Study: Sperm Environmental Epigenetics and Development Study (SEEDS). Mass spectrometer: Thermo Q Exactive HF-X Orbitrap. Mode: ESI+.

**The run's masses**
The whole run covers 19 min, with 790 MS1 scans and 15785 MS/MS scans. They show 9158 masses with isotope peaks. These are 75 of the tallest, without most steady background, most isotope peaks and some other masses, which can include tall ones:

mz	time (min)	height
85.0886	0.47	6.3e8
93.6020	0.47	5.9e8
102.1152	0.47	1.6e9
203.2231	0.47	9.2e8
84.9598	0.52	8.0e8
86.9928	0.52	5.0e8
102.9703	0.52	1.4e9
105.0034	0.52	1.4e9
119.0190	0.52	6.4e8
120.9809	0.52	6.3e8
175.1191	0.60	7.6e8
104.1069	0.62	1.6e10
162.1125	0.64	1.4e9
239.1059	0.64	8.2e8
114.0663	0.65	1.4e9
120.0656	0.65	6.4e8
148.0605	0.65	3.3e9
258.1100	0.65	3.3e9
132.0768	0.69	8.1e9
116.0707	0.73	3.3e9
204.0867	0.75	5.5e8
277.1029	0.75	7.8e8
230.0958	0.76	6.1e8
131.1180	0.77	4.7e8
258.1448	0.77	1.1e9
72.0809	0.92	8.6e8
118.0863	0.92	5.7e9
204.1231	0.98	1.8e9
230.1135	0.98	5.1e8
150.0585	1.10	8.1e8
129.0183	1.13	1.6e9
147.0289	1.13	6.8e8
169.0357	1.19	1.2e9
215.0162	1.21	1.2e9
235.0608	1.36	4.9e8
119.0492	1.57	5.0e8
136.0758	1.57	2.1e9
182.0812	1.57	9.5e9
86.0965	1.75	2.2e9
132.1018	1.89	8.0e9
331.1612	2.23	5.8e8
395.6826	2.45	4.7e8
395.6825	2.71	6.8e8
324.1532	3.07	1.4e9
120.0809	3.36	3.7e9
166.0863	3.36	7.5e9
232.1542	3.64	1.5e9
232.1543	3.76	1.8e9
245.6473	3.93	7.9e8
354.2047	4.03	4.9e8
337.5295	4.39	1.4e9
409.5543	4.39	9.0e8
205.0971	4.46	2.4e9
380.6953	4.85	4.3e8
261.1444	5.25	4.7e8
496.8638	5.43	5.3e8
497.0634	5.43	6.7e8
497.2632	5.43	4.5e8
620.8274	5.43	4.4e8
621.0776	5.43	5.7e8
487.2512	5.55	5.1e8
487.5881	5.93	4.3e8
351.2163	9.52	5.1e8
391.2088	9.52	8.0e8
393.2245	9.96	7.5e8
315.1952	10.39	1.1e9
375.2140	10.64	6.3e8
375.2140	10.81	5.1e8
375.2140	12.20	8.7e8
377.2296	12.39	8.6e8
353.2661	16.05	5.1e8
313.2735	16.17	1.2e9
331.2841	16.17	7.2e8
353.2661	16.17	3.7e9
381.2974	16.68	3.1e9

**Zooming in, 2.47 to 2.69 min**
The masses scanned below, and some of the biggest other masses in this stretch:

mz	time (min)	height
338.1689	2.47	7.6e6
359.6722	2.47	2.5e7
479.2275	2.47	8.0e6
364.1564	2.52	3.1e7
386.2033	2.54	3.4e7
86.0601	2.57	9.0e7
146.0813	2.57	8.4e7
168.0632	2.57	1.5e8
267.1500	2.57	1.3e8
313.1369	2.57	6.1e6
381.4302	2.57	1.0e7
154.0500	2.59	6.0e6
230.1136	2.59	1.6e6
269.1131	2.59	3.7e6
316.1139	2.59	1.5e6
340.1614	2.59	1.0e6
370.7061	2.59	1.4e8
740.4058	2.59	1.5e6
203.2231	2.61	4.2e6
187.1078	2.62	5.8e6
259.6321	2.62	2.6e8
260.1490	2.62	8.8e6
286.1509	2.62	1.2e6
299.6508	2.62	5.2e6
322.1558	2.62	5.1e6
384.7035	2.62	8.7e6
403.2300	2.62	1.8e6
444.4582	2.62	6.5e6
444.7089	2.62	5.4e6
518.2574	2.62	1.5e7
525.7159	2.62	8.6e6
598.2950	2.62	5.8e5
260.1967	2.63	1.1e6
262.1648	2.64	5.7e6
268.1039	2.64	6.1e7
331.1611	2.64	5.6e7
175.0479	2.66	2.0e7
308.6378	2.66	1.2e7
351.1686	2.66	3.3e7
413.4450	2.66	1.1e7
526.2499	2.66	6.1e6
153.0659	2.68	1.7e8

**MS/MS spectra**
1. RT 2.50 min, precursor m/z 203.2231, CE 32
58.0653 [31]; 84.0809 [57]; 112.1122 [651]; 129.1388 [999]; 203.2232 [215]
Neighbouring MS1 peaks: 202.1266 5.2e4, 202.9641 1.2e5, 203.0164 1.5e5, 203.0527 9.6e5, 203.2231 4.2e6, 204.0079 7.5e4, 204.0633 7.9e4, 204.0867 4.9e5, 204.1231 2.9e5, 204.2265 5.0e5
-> Spermine, C10H26N4, [M+H]+, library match (level 2). SMILES NCCCNCCCCNCCCN. Compound class: Organic nitrogen compounds / Organonitrogen compounds.
Peak assignments:
- 203.2232 C10H27N4+ precursor
- 129.1388 C7H17N2+ (*CCCCNCCCN)
- 84.0809 C5H10N+
- 58.0653 C3H8N+

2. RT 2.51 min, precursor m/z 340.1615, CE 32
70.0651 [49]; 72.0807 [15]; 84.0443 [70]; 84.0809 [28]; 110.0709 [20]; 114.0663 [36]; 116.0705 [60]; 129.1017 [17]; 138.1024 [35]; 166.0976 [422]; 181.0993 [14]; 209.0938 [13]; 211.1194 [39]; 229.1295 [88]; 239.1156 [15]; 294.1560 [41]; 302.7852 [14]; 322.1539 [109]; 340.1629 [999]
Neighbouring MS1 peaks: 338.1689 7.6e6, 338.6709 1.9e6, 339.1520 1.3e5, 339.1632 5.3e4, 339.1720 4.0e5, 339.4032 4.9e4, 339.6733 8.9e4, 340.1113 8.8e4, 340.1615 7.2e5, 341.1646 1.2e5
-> Ion formula probably C14H22N5O5+.
Peak assignments:
- 340.1629 C14H22N5O5+ precursor
- 294.1560 C13H20N5O3+
- 229.1295 C9H17N4O3+
- 211.1194 C9H15N4O2+
- 166.0976 C8H12N3O+
- 138.1024 C7H12N3+
- 116.0705 C5H10NO2+
- 114.0663 C4H8N3O+
- 110.0709 C5H8N3+
- 84.0809 C5H10N+
- 84.0443 C4H6NO+
- 70.0651 C4H8N+
Structure candidates for C14H21N5O5 [M+H]+, most likely first:
- CC(=O)NC(Cc1cncn1C)C(=O)NC(CCC(N)=O)C(=O)O (in silico), p=9%
- CC(=O)NC(Cc1cn(C)cn1)C(=O)NC(CCC(N)=O)C(=O)O (in silico), p=3%
- none of these, p=88%

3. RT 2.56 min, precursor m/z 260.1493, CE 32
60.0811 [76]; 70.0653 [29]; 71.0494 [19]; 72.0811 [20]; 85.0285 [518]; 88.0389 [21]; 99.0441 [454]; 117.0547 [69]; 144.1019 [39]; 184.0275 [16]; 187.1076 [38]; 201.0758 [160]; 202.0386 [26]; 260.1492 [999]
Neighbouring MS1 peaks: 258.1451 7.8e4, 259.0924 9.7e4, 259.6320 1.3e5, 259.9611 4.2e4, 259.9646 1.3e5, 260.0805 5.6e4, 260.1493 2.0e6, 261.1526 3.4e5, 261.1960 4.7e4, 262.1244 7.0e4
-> Level 3: CAR 5:1;O | C12H21NO5 | [M+H]+.
Peak assignments:
- 260.1492 C12H22NO5+ precursor
- 201.0758 C9H13O5+
- 144.1019 C7H14NO2+
- 117.0547 C5H9O3+
- 99.0441 C5H7O2+
- 88.0389 C3H6NO2+
- 85.0285 C4H5O2+
- 70.0653 C4H8N+
- 60.0811 C3H10N+

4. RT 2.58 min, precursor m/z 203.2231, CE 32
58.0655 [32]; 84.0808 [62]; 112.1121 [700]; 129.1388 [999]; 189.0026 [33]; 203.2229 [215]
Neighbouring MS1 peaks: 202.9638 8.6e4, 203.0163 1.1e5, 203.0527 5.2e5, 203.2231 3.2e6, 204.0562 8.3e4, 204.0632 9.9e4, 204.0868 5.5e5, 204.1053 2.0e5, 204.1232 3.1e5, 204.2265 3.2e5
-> Neutral formula C10H26N4 ([M+H]+); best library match Spermine, SMILES C(CCNCCCN)CNCCCN.
Peak assignments:
- 203.2229 C10H27N4+ precursor
- 129.1388 C7H17N2+ (*CCCCNCCCN)
- 84.0808 C5H10N+
- 58.0655 C3H8N+

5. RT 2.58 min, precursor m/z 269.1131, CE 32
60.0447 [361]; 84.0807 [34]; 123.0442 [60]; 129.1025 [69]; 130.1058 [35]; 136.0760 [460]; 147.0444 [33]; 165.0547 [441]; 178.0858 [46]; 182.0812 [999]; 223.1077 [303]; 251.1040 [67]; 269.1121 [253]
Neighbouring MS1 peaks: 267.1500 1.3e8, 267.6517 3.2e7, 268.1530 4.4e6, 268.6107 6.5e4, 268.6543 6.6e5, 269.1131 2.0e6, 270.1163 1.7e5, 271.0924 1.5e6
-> Ser-Tyr, C12H16N2O5, [M+H]+, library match (level 2). SMILES Oc1ccc(CC(NC(=O)C(N)CO)C(=O)O)cc1 Isomers are not excluded. Class: Carboxylic acids and derivatives.
Peak assignments:
- 269.1121 C12H17N2O5+ precursor
- 223.1077 C11H15N2O3+
- 182.0812 C9H12NO3+ (*NC(Cc1ccc(O)cc1)C(=O)O)
- 178.0858 C10H12NO2+
- 165.0547 C9H9O3+ (*C(Cc1ccc(O)cc1)C(=O)O)
- 147.0444 C9H7O2+
- 136.0760 C8H10NO+ tyrosine immonium
- 123.0442 C7H7O2+
- 60.0447 C2H6NO+

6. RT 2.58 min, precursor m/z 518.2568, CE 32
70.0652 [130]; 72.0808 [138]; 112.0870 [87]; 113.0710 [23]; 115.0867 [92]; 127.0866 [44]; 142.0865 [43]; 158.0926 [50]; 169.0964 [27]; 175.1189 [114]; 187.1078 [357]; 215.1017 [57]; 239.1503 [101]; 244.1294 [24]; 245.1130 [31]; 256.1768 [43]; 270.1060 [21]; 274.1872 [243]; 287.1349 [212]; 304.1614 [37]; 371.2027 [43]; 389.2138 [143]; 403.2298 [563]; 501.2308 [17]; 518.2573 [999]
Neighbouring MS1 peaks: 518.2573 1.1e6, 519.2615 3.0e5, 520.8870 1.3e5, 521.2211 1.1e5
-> C20H36N7O9+; most likely C20H35N7O9 as [M+H]+. No structure assigned. Likely class: Polypeptides.
Peak assignments:
- 518.2573 C20H36N7O9+ precursor
- 403.2298 C16H31N6O6+
- 389.2138 C15H29N6O6+
- 304.1614 C11H22N5O5+
- 274.1872 C11H24N5O3+
- 256.1768 C11H22N5O2+
- 245.1130 C10H17N2O5+
- 244.1294 C10H18N3O4+
- 239.1503 C11H19N4O2+
- 215.1017 C7H13N5O3+•
- 187.1078 C8H15N2O3+
- 175.1189 C6H15N4O2+
- 169.0964 C8H13N2O2+
- 158.0926 C6H12N3O2+
- 142.0865 C7H12NO2+
- 127.0866 C6H11N2O+
- 115.0867 C5H11N2O+
- 113.0710 C5H9N2O+
- 112.0870 C5H10N3+
- 72.0808 C4H10N+
- 70.0652 C4H8N+
Structure candidates for C20H35N7O9 [M+H]+, most likely first:
- CC(C)C(NC(=O)C(N)CC(=O)O)C(=O)NC(CCCNC(=N)N)C(=O)NC(CCC(=O)O)C(=O)O (in silico), p=15%
- none of these, p=85%

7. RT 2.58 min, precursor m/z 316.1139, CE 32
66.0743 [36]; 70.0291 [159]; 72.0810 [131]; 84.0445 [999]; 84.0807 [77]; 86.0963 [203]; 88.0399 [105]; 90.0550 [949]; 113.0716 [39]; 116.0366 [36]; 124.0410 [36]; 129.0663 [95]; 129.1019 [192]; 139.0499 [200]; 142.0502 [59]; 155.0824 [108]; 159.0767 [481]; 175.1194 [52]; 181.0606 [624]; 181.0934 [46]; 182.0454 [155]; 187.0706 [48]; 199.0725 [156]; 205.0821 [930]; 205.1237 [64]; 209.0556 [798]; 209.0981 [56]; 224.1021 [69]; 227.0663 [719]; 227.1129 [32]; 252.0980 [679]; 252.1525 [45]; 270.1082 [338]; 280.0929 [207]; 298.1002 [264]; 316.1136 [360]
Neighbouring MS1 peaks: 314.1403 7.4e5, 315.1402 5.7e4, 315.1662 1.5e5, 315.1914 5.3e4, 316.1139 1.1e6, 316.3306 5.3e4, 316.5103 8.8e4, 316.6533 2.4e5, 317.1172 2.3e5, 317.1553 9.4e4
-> Composition C12H18N3O7+; not identified further.
Peak assignments:
- 316.1136 C12H18N3O7+ precursor
- 280.0929 C12H14N3O5+
- 270.1082 C11H16N3O5+
- 252.0980 C11H14N3O4+
- 227.0663 C9H11N2O5+
- 209.0556 C9H9N2O4+
- 205.0821 C7H13N2O5+
- 199.0725 C8H11N2O4+
- 187.0706 C7H11N2O4+
- 182.0454 C8H8NO4+
- 181.0606 C8H9N2O3+
- 159.0767 C6H11N2O3+
- 155.0824 C7H11N2O2+
- 142.0502 C6H8NO3+
- 139.0499 C6H7N2O2+
- 129.1019 C6H13N2O+
- 129.0663 C5H9N2O2+
- 90.0550 C3H8NO2+
- 88.0399 C3H6NO2+
- 86.0963 C5H12N+
- 84.0807 C5H10N+
- 84.0445 C4H6NO+
- 72.0810 C4H10N+
- 70.0291 C3H4NO+
Structure candidates, most likely first:
- Glu-Asp-Ala, CC(NC(=O)C(CC(=O)O)NC(=O)C(N)CCC(=O)O)C(=O)O as [M+H-H2O]+, p=16%
- CC(NC(=O)C(CC(=O)O)NC(=O)C1CCC(=O)N1)C(=O)O as [M+H]+ (in silico), p=5%
- none of these, p=79%

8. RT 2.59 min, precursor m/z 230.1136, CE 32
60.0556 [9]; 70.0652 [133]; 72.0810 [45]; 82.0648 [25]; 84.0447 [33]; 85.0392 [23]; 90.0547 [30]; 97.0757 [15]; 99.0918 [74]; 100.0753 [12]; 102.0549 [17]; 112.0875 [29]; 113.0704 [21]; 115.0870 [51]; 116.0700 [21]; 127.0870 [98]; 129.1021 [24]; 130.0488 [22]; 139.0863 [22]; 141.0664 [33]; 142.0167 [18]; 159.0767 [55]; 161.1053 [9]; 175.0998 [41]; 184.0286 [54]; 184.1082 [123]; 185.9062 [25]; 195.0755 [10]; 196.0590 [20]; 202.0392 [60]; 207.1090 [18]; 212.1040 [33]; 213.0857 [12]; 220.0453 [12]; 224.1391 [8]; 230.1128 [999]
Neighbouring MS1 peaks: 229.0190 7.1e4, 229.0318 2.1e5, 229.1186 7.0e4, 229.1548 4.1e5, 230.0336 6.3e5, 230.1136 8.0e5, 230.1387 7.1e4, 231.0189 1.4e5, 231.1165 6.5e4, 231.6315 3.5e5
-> C9H16N3O4+; most likely C9H15N3O4 as [M+H]+. No structure assigned.
Peak assignments:
- 230.1128 C9H16N3O4+ precursor
- 212.1040 C9H14N3O3+
- 184.1082 C8H14N3O2+
- 159.0767 C6H11N2O3+
- 141.0664 C6H9N2O2+
- 139.0863 C7H11N2O+
- 129.1021 C6H13N2O+
- 127.0870 C6H11N2O+
- 116.0700 C5H10NO2+
- 115.0870 C5H11N2O+
- 113.0704 C5H9N2O+
- 112.0875 C5H10N3+
- 102.0549 C4H8NO2+
- 100.0753 C5H10NO+
- 99.0918 C5H11N2+
- 97.0757 C5H9N2+
- 90.0547 C3H8NO2+
- 85.0392 C3H5N2O+
- 84.0447 C4H6NO+
- 82.0648 C5H8N+
- 72.0810 C4H10N+
- 70.0652 C4H8N+

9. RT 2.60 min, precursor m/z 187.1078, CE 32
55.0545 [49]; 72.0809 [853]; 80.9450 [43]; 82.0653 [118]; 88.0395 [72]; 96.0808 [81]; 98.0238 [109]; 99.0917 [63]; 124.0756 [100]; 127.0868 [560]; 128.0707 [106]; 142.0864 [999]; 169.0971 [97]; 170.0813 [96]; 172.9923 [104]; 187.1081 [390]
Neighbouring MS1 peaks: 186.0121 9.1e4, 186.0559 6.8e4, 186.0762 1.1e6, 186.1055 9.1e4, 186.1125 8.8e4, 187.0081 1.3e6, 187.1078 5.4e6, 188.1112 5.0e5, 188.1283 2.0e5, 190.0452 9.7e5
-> Composition C8H15N2O3+; not identified further. Likely class: Carboxylic acids and derivatives.
Peak assignments:
- 187.1081 C8H15N2O3+ precursor
- 170.0813 C8H12NO3+
- 169.0971 C8H13N2O2+
- 142.0864 C7H12NO2+
- 128.0707 C6H10NO2+
- 127.0868 C6H11N2O+
- 124.0756 C7H10NO+
- 99.0917 C5H11N2+
- 98.0238 C4H4NO2+
- 96.0808 C6H10N+
- 88.0395 C3H6NO2+
- 82.0653 C5H8N+
- 72.0809 C4H10N+
- 55.0545 C4H7+

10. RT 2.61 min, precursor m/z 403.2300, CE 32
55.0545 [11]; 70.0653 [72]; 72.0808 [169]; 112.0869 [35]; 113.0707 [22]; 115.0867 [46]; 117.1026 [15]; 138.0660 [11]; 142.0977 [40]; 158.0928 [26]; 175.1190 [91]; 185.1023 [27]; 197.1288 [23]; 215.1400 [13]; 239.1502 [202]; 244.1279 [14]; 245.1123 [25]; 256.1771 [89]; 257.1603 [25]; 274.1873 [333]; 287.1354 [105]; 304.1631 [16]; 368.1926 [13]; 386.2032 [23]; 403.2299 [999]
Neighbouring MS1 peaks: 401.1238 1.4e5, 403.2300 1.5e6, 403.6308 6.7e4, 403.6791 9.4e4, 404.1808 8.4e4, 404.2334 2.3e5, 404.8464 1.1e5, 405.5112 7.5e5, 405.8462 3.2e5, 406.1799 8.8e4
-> Comes out with scan 6, whose fragments include this mass, so it may be a piece broken off in the ion source. From this scan alone: [M+H]+ of C16H30N6O6; a weak lead is Val-Arg-Glu, CC(C)C(N)C(=O)NC(CCCN=C(N)N)C(=O)NC(CCC(=O)O)C(=O)O or something close to it. Likely class: Polypeptides.
Peak assignments:
- 403.2299 C16H31N6O6+ precursor
- 386.2032 C16H28N5O6+
- 287.1354 C11H19N4O5+
- 274.1873 C11H24N5O3+
- 257.1603 C11H21N4O3+
- 256.1771 C11H22N5O2+
- 239.1502 C11H19N4O2+
- 197.1288 C10H17N2O2+
- 175.1190 C6H15N4O2+
- 158.0928 C6H12N3O2+
- 142.0977 C6H12N3O+
- 117.1026 C5H13N2O+
- 115.0867 C5H11N2O+
- 113.0707 C5H9N2O+
- 112.0869 C5H10N3+
- 72.0808 C4H10N+
- 70.0653 C4H8N+
Structure candidates for C16H30N6O6 [M+H]+, most likely first:
- Val-Arg-Glu, CC(C)C(N)C(=O)NC(CCCN=C(N)N)C(=O)NC(CCC(=O)O)C(=O)O, p=22%
- none of these, p=78%

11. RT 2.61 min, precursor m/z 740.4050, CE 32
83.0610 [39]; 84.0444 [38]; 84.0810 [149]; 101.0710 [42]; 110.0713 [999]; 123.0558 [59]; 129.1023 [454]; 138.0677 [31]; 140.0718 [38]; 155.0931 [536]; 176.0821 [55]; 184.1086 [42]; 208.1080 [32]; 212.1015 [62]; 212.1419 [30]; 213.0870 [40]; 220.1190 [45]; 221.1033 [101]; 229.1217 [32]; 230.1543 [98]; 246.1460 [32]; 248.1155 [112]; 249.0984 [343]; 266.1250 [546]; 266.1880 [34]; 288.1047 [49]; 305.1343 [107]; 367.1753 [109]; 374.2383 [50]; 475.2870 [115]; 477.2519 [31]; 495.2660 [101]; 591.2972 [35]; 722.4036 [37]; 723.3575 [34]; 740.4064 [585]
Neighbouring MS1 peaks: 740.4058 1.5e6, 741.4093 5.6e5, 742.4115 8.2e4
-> C31H54N11O10+; most likely C31H53N11O10 as [M+H]+. No structure assigned. Likely class: Polypeptides.
Peak assignments:
- 740.4064 C31H54N11O10+ precursor
- 475.2870 C20H39N6O7+
- 305.1343 C12H21N2O7+
- 266.1250 C11H16N5O3+
- 249.0984 C11H13N4O3+
- 248.1155 C13H16N2O3+•
- 230.1543 C15H20NO+
- 221.1033 C10H13N4O2+
- 213.0870 C9H13N2O4+
- 184.1086 C8H14N3O2+
- 176.0821 C9H10N3O+
- 155.0931 C6H11N4O+
- 129.1023 C6H13N2O+
- 123.0558 C6H7N2O+
- 110.0713 C5H8N3+
- 101.0710 C4H9N2O+
- 84.0810 C5H10N+

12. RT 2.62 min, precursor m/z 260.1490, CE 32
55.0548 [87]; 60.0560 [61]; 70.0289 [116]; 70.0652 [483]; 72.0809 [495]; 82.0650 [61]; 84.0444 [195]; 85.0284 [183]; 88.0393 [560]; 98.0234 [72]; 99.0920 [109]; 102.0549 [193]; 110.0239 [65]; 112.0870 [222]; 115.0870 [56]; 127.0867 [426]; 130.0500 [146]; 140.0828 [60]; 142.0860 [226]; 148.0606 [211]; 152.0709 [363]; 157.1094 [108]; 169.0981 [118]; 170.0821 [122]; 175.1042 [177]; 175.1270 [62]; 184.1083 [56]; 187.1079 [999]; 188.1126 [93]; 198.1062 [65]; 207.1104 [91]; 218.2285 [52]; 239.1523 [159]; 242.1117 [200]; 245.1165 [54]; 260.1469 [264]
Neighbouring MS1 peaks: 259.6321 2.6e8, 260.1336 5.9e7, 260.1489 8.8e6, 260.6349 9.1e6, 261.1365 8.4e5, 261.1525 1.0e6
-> Composition C12H22NO5+; not identified further. Likely class: Fatty Acyls. This scan alone may not settle the call. The spectrum may be mixed.
Peak assignments:
- 260.1469 C12H22NO5+ precursor
- 170.0821 C8H12NO3+
- 148.0606 C5H10NO4+
- 142.0860 C7H12NO2+
- 130.0500 C5H8NO3+
- 110.0239 C5H4NO2+
- 102.0549 C4H8NO2+
- 98.0234 C4H4NO2+
- 88.0393 C3H6NO2+
- 85.0284 C4H5O2+
- 84.0444 C4H6NO+
- 82.0650 C5H8N+
- 72.0809 C4H10N+
- 70.0652 C4H8N+
- 70.0289 C3H4NO+
- 55.0548 C4H7+

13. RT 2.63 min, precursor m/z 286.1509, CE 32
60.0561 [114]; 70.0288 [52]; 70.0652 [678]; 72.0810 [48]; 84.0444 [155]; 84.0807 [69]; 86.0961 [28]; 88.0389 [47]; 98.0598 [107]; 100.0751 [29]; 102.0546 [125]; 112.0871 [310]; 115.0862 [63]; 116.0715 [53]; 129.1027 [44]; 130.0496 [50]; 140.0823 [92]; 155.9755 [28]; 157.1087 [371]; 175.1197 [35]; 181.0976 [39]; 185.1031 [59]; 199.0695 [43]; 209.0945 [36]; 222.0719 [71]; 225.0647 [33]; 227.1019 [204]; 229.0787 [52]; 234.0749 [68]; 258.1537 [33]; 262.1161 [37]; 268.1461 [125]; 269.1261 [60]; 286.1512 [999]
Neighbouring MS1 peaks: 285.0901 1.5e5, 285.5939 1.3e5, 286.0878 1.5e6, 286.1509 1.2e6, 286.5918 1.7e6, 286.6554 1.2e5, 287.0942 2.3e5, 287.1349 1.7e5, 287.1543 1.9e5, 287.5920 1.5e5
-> Composition C11H20N5O4+; not identified further. Likely class: Carboxylic acids and derivatives.
Peak assignments:
- 286.1512 C11H20N5O4+ precursor
- 185.1031 C7H13N4O2+
- 181.0976 C9H13N2O2+
- 175.1197 C6H15N4O2+
- 157.1087 C6H13N4O+
- 140.0823 C6H10N3O+
- 130.0496 C5H8NO3+
- 129.1027 C6H13N2O+
- 116.0715 C5H10NO2+
- 115.0862 C5H11N2O+
- 112.0871 C5H10N3+
- 102.0546 C4H8NO2+
- 100.0751 C5H10NO+
- 98.0598 C5H8NO+
- 88.0389 C3H6NO2+
- 86.0961 C5H12N+
- 84.0807 C5H10N+
- 84.0444 C4H6NO+
- 72.0810 C4H10N+
- 70.0652 C4H8N+
- 70.0288 C3H4NO+

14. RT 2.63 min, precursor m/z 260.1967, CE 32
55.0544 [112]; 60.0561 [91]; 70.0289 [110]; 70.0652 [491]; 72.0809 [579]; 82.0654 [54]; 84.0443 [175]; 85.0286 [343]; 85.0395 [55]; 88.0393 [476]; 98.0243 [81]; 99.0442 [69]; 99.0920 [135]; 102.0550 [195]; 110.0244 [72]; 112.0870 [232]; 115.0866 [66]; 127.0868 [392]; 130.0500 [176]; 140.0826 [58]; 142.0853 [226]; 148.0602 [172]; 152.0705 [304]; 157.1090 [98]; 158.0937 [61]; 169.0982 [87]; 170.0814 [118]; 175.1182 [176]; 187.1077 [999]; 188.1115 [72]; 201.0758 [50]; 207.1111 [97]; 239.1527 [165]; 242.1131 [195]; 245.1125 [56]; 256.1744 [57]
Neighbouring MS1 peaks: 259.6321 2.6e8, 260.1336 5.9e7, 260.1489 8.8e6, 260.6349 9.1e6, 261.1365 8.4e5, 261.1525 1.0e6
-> C12H26N3O3+; most likely C12H25N3O3 as [M+H]+. No structure assigned. Likely class: Carboxylic acids and derivatives. This scan alone may not settle the call. The spectrum may be mixed.
Peak assignments:
- 187.1077 C8H15N2O3+
- 140.0826 C6H10N3O+
- 130.0500 C5H8NO3+
- 127.0868 C6H11N2O+
- 115.0866 C5H11N2O+
- 112.0870 C5H10N3+
- 110.0244 C5H4NO2+
- 102.0550 C4H8NO2+
- 99.0920 C5H11N2+
- 99.0442 C5H7O2+
- 98.0243 C4H4NO2+
- 88.0393 C3H6NO2+
- 85.0395 C3H5N2O+
- 85.0286 C4H5O2+
- 84.0443 C4H6NO+
- 82.0654 C5H8N+
- 72.0809 C4H10N+
- 70.0652 C4H8N+
- 70.0289 C3H4NO+
- 55.0544 C4H7+

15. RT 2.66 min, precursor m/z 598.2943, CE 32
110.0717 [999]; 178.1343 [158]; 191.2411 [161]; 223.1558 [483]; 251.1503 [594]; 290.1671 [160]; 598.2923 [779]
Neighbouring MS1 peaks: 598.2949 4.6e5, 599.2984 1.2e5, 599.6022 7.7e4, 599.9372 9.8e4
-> Composition C24H40N9O9+; not identified further.
Peak assignments:
- 598.2923 C24H40N9O9+ precursor
- 251.1503 C12H19N4O2+
- 223.1558 C11H19N4O+
- 178.1343 C10H16N3+
- 110.0717 C5H8N3+

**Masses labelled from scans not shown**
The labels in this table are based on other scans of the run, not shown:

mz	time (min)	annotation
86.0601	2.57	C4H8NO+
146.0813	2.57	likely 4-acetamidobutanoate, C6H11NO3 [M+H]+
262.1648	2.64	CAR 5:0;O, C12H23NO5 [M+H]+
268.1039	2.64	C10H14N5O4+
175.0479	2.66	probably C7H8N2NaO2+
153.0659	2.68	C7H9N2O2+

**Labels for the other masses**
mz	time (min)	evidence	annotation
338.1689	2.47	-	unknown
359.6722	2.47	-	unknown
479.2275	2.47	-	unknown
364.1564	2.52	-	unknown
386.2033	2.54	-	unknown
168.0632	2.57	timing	probably [M+Na]+ of the molecule that gives 146.0813 (likely 4-acetamidobutanoate)
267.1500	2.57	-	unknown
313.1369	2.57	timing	probably [2M+Na]+ of the molecule that gives 146.0813 (likely 4-acetamidobutanoate)
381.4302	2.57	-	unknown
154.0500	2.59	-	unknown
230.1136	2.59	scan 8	probably C9H15N3O4 [M+H]+
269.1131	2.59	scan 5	putatively Ser-Tyr, C12H16N2O5 [M+H]+
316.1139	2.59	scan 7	C12H18N3O7+
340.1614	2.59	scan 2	tentatively C14H22N5O5+
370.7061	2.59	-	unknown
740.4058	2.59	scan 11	probably C31H53N11O10 [M+H]+
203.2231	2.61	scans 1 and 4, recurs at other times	putatively Spermine, C10H26N4 [M+H]+ (perhaps background, or a peak's tail)
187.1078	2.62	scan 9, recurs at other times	C8H15N2O3+ (perhaps background, or a peak's tail)
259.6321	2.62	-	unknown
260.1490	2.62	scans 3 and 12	CAR 5:1;O, C12H21NO5 [M+H]+
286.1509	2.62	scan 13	C11H20N5O4+
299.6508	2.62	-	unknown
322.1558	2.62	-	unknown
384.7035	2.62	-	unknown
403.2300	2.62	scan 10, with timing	tentatively Val-Arg-Glu or an isomer, C16H30N6O6 [M+H]+, though it may just be an in-source fragment of the molecule that gives 518.2574 (C20H35N7O9)
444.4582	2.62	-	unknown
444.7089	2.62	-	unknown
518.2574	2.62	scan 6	probably C20H35N7O9 [M+H]+
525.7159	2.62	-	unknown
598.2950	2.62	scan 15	C24H40N9O9+
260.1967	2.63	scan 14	probably C12H25N3O3 [M+H]+ (the spectrum may be mixed)
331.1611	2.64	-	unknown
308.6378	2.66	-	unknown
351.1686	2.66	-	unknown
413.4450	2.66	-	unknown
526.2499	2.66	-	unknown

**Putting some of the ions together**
- At 2.57 min, 3 masses probably come from one molecule, likely 4-acetamidobutanoate (C6H11NO3): 146.0813 [M+H]+, 168.0632 [M+Na]+ and 313.1369 [2M+Na]+.